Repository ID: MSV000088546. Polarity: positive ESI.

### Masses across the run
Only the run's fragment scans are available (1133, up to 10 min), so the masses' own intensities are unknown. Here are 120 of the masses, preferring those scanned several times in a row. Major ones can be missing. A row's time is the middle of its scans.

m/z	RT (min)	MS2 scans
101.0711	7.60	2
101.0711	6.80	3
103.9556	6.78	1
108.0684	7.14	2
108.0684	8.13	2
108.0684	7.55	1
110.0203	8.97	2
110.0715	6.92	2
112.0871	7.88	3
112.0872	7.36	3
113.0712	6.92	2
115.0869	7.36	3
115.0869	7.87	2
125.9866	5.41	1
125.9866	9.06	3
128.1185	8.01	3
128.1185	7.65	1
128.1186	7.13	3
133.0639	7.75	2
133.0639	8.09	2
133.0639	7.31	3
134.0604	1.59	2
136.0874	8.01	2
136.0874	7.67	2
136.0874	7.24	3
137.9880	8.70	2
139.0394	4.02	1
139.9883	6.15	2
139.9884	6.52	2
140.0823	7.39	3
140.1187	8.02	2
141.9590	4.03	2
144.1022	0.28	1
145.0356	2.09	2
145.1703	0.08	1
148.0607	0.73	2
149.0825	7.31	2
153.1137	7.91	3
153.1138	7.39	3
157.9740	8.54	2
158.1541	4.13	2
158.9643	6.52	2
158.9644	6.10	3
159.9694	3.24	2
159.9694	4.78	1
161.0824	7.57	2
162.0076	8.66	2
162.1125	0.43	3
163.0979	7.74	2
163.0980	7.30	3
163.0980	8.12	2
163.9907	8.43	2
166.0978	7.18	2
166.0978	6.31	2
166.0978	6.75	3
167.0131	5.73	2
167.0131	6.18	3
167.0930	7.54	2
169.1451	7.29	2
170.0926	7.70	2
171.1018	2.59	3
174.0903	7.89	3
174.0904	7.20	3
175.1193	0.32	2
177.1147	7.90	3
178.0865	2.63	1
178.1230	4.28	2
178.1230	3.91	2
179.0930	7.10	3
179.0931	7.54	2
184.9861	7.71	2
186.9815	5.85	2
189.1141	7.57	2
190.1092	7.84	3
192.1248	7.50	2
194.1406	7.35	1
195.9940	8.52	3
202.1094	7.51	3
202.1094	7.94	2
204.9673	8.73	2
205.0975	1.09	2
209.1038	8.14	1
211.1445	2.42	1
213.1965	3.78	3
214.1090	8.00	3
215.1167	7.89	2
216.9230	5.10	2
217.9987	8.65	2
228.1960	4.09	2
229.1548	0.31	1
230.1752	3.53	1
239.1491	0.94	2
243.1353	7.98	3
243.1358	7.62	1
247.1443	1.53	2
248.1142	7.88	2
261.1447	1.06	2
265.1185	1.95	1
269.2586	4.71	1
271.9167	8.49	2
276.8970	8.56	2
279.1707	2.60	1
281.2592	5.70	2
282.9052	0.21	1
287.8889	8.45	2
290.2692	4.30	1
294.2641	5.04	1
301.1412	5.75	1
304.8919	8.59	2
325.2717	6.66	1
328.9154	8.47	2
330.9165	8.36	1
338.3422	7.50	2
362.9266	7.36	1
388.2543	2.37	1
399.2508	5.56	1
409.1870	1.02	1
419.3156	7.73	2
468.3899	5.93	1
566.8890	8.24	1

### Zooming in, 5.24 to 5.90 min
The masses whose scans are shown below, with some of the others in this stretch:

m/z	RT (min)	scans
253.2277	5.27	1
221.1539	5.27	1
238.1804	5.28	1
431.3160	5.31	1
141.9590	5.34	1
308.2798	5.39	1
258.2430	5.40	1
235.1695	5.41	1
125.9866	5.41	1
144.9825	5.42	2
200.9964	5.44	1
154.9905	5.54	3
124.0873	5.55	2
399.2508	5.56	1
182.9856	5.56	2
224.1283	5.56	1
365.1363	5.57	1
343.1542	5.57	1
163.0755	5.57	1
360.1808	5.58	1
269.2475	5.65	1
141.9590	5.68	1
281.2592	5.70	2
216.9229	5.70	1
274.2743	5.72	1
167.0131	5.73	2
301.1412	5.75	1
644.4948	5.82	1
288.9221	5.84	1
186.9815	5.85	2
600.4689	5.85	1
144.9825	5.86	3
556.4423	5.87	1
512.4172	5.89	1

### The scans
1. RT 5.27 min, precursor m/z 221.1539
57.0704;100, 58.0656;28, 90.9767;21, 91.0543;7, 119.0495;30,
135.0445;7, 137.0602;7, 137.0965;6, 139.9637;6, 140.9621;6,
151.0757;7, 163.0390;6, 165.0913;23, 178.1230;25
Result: [M+H]+ of C14H20O2, probably 2,6-Di-tert-butyl-1,4-benzoquinone, CC(C)(C)C1=CC(=O)C=C(C(C)(C)C)C1=O.
Peak formulas, by exact mass:
- 165.0913: C10H13O2+ from *C1=CC(=O)C=C(C(C)(C)C)C1=O
- 151.0757: C9H11O2+ (C5H10 lost)
- 137.0965: C9H13O+ (C5H8O lost)
- 137.0602: C8H9O2+ (C6H12 lost)
- 135.0445: C8H7O2+ (C6H14 lost)
- 119.0495: C8H7O+
- 91.0543: C7H7+
- 57.0704: C4H9+ from *C(C)(C)C
Ranked candidates for C14H20O2 [M+H]+:
- 2,6-Di-tert-butyl-1,4-benzoquinone, CC(C)(C)C1=CC(=O)C=C(C(C)(C)C)C1=O: 0.83
- CC(C)(C)C1=CC(=O)C(C(C)(C)C)=CC1=O: 0.07
- something else: 0.10

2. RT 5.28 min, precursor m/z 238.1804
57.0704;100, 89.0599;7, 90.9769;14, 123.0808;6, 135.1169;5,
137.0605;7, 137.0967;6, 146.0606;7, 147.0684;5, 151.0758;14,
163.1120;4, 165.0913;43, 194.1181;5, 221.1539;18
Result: Appears at about the same time as scan 1, and the two masses fit one molecule, C14H20O2, as [M+H]+ there and [M+NH4]+ here. Tentatively 2,6-Di-tert-butyl-1,4-benzoquinone, CC(C)(C)C1=CC(=O)C=C(C(C)(C)C)C1=O (C14H20O2, [M+NH4]+).
Peak formulas, by exact mass:
- 221.1539: C14H21O2+ (NH3 lost)
- 194.1181: C11H16NO2+ (C3H8 lost)
- 165.0913: C10H13O2+ (C4H11N lost)
- 163.1120: C11H15O+ (C3H9NO lost)
- 151.0758: C9H11O2+ (C5H13N lost)
- 137.0967: C9H13O+
- 137.0605: C8H9O2+
- 135.1169: C10H15+
- 123.0808: C8H11O+
- 57.0704: C4H9+
Ranked candidates for C14H20O2 [M+NH4]+:
- 2,6-Di-tert-butyl-1,4-benzoquinone, CC(C)(C)C1=CC(=O)C=C(C(C)(C)C)C1=O: 0.62
- CC(C)(C)C1=CC(=O)C(C(C)(C)C)=CC1=O: 0.12
- something else: 0.26

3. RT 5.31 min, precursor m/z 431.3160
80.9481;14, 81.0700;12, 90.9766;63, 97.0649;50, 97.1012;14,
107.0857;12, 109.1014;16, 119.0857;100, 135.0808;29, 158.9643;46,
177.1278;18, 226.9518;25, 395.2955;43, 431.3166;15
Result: Tentatively CC(CCCC(C)C1CCC2C3C(O)CC4=CC(=O)CCC4(C)C3CCC12C)C(=O)O or a related isomer (C27H42O4, [M+H]+).
Peak formulas, by exact mass:
- 431.3166: precursor
- 395.2955: C27H39O2+ (2 H2O lost)
- 177.1278: C12H17O+
- 135.0808: C9H11O+
- 119.0857: C9H11+
- 109.1014: C8H13+
- 107.0857: C8H11+
- 97.1012: C7H13+
- 97.0649: C6H9O+
- 81.0700: C6H9+
Ranked candidates for C27H42O4 [M+H]+:
- CC(CCCC(C)C1CCC2C3C(O)CC4=CC(=O)CCC4(C)C3CCC12C)C(=O)O: 0.22
- CCCCCCCC(=O)OC1CCC2C3C(O)CC4=CC(=O)CCC4(C)C3CCC12C: 0.05
- something else: 0.73

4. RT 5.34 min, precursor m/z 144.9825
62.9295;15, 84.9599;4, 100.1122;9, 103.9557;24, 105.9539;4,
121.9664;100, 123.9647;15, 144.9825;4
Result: Reads as inorganic or metal-containing ion.

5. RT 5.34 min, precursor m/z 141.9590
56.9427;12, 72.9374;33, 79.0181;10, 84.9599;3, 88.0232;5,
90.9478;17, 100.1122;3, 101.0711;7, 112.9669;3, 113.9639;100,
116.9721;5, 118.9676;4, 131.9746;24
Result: Reads as inorganic or metal-containing ion.

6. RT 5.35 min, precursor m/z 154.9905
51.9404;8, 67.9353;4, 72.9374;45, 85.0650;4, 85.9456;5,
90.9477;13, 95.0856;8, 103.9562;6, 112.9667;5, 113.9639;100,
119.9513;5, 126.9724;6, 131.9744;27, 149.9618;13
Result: Reads as inorganic or metal-containing ion.

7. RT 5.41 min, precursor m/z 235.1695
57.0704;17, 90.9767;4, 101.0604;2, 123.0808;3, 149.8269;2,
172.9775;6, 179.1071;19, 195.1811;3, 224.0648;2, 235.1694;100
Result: [M+H]+ of C15H22O2, probably 3,5-Ditert-butyl-4-hydroxybenzaldehyde, CC(C)(C)c1cc(C=O)cc(C(C)(C)C)c1O.
Peak formulas, by exact mass:
- 235.1694: precursor
- 179.1071: C11H15O2+ from *c1cc(C=O)cc(C(C)(C)C)c1O
- 123.0808: C8H11O+
- 101.0604: C5H9O2+
- 57.0704: C4H9+ from *C(C)(C)C
Ranked candidates for C15H22O2 [M+H]+:
- 3,5-Ditert-butyl-4-hydroxybenzaldehyde, CC(C)(C)c1cc(C=O)cc(C(C)(C)C)c1O: 0.83
- 3,5-Di-tert-butylsalicylaldehyde, CC(C)(C)c1cc(C=O)c(O)c(C(C)(C)C)c1: 0.08
- something else: 0.09

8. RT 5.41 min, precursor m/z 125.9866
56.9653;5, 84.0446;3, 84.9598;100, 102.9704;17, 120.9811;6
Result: Reads as calcium adduct ion (CaC3H4NO2+).

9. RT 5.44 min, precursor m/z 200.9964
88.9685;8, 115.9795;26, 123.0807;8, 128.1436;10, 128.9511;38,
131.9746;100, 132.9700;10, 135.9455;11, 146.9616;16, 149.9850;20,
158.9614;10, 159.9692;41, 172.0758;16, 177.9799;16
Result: Reads as inorganic or metal-containing ion.

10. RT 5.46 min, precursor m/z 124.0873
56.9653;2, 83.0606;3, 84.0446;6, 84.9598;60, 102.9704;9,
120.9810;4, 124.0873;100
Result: Ion formula probably C6H10N3+. May be an in-source fragment.

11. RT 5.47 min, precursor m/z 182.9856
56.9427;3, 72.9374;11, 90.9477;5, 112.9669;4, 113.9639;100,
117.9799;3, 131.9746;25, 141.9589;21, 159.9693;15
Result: Reads as inorganic or metal-containing ion.

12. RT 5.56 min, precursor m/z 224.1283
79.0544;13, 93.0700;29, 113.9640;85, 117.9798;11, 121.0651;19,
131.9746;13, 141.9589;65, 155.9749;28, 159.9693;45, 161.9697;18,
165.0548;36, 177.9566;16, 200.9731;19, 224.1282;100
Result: Ion formula C12H18NO3+; adduct and structure open. This scan alone may not settle the call. Much of the strong signal is not assigned to this ion.

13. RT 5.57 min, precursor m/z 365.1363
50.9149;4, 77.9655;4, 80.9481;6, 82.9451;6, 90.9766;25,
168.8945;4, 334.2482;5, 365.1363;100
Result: Ion formula C20H22NaO5+; adduct and structure open. This ion alone may not settle the call.

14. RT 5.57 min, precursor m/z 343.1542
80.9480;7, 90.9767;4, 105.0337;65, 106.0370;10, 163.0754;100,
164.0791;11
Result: Tentatively Di(propylene glycol) dibenzoate, CC(COCC(C)OC(=O)c1ccccc1)OC(=O)c1ccccc1 (C20H22O5, [M+H]+). Likely class: Benzene and substituted derivatives.
Peak formulas, by exact mass:
- 163.0754: C10H11O2+
- 105.0337: C7H5O+
Ranked candidates for C20H22O5 [M+H]+:
- Di(propylene glycol) dibenzoate, CC(COCC(C)OC(=O)c1ccccc1)OC(=O)c1ccccc1: 0.60
- 2-(2-benzoyloxypropoxy)propyl benzoate, CC(COC(=O)c1ccccc1)OCC(C)OC(=O)c1ccccc1: 0.11
- 3-(3-benzoyloxypropoxy)propyl benzoate, O=C(OCCCOCCCOC(=O)c1ccccc1)c1ccccc1: 0.10
- 2-(1-benzoyloxypropan-2-yloxy)propyl benzoate, CC(COC(=O)c1ccccc1)OC(C)COC(=O)c1ccccc1: 0.09
- something else: 0.10

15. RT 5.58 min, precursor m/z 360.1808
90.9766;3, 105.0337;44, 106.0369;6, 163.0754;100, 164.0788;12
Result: Comes out with scan 14, and together they fit one molecule, C20H22O5, as [M+H]+ there and [M+NH4]+ here. Tentatively Di(propylene glycol) dibenzoate, CC(COCC(C)OC(=O)c1ccccc1)OC(=O)c1ccccc1 (C20H22O5, [M+NH4]+). Likely class: Benzene and substituted derivatives.
Peak formulas, by exact mass:
- 163.0754: C10H11O2+
- 105.0337: C7H5O+
Ranked candidates for C20H22O5 [M+NH4]+:
- Di(propylene glycol) dibenzoate, CC(COCC(C)OC(=O)c1ccccc1)OC(=O)c1ccccc1: 0.63
- 2-(2-benzoyloxypropoxy)propyl benzoate, CC(COC(=O)c1ccccc1)OCC(C)OC(=O)c1ccccc1: 0.14
- 2-(1-benzoyloxypropan-2-yloxy)propyl benzoate, CC(COC(=O)c1ccccc1)OC(C)COC(=O)c1ccccc1: 0.06
- 3-(3-benzoyloxypropoxy)propyl benzoate, O=C(OCCCOCCCOC(=O)c1ccccc1)c1ccccc1: 0.04
- something else: 0.13

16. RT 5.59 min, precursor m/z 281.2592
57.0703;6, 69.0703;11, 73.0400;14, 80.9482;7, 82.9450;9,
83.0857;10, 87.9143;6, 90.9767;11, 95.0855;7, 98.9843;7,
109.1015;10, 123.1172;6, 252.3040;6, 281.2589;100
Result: Ion formula probably C17H33N2O+.

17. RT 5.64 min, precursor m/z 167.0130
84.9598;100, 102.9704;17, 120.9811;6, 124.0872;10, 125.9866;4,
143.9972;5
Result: Reads as inorganic or metal-containing ion.

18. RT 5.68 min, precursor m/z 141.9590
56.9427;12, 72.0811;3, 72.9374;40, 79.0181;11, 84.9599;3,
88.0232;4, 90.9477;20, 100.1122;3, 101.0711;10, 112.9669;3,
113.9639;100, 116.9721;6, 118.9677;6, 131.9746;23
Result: Reads as inorganic or metal-containing ion.

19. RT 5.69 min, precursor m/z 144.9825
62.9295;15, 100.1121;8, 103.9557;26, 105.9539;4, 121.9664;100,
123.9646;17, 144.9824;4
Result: Reads as inorganic or metal-containing ion.

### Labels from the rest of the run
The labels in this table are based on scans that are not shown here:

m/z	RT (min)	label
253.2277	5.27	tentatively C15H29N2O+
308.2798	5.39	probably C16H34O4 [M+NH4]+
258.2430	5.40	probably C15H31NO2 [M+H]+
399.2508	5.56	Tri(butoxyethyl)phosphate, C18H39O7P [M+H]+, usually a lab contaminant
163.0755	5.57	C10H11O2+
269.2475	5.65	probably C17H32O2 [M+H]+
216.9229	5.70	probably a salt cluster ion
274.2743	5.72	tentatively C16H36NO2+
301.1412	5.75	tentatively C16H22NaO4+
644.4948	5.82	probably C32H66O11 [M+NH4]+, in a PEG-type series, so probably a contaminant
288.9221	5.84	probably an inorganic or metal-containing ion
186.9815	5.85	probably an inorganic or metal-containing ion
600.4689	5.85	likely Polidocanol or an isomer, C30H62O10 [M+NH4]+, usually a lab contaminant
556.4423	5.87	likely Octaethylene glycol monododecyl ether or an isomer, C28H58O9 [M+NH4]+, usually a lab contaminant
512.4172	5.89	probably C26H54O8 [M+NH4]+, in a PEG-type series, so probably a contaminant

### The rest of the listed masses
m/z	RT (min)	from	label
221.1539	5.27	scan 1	likely 2,6-Di-tert-butyl-1,4-benzoquinone, C14H20O2 [M+H]+, usually a lab contaminant
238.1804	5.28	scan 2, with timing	probably [M+NH4]+ of the molecule that gives 221.1539 (likely 2,6-Di-tert-butyl-1,4-benzoquinone), usually a lab contaminant
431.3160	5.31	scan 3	tentatively CC(CCCC(C)C1CCC2C3C(O)CC4=CC(=O)CCC4(C)C3CCC12C)C(=O)O or an isomer, C27H42O4 [M+H]+
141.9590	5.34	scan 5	probably an inorganic or metal-containing ion
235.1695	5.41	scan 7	likely 3,5-Ditert-butyl-4-hydroxybenzaldehyde, C15H22O2 [M+H]+, usually a lab contaminant
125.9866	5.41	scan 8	probably a calcium adduct ion
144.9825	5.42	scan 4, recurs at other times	probably an inorganic or metal-containing ion (perhaps background, or a peak's tail)
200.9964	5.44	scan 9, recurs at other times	probably an inorganic or metal-containing ion (perhaps background, or a peak's tail)
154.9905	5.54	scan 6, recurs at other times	probably an inorganic or metal-containing ion (perhaps background, or a peak's tail)
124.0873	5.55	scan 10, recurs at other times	tentatively C6H10N3+ (perhaps background, or a peak's tail)
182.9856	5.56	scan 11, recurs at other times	probably an inorganic or metal-containing ion (perhaps background, or a peak's tail)
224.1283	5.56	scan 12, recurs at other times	probably C12H18NO3+ (the spectrum may be mixed) (perhaps background, or a peak's tail)
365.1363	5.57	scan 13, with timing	probably [M+Na]+ of the molecule that gives 343.1542 (tentatively Di(propylene glycol) dibenzoate), usually a lab contaminant
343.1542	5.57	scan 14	tentatively Di(propylene glycol) dibenzoate, C20H22O5 [M+H]+, usually a lab contaminant
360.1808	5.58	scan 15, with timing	probably [M+NH4]+ of the molecule that gives 343.1542 (tentatively Di(propylene glycol) dibenzoate), usually a lab contaminant
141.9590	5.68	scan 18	probably an inorganic or metal-containing ion
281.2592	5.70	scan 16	tentatively C17H33N2O+
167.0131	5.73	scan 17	probably an inorganic or metal-containing ion
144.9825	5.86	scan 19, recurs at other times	probably an inorganic or metal-containing ion (perhaps background, or a peak's tail)

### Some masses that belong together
- At 5.27 min, 2 masses probably come from one molecule, likely 2,6-Di-tert-butyl-1,4-benzoquinone (C14H20O2), usually a lab contaminant: 221.1539 [M+H]+ and 238.1804 [M+NH4]+.
- At 5.57 min, 3 masses probably come from one molecule, tentatively Di(propylene glycol) dibenzoate (C20H22O5), usually a lab contaminant: 343.1542 [M+H]+, 365.1363 [M+Na]+ and 360.1808 [M+NH4]+.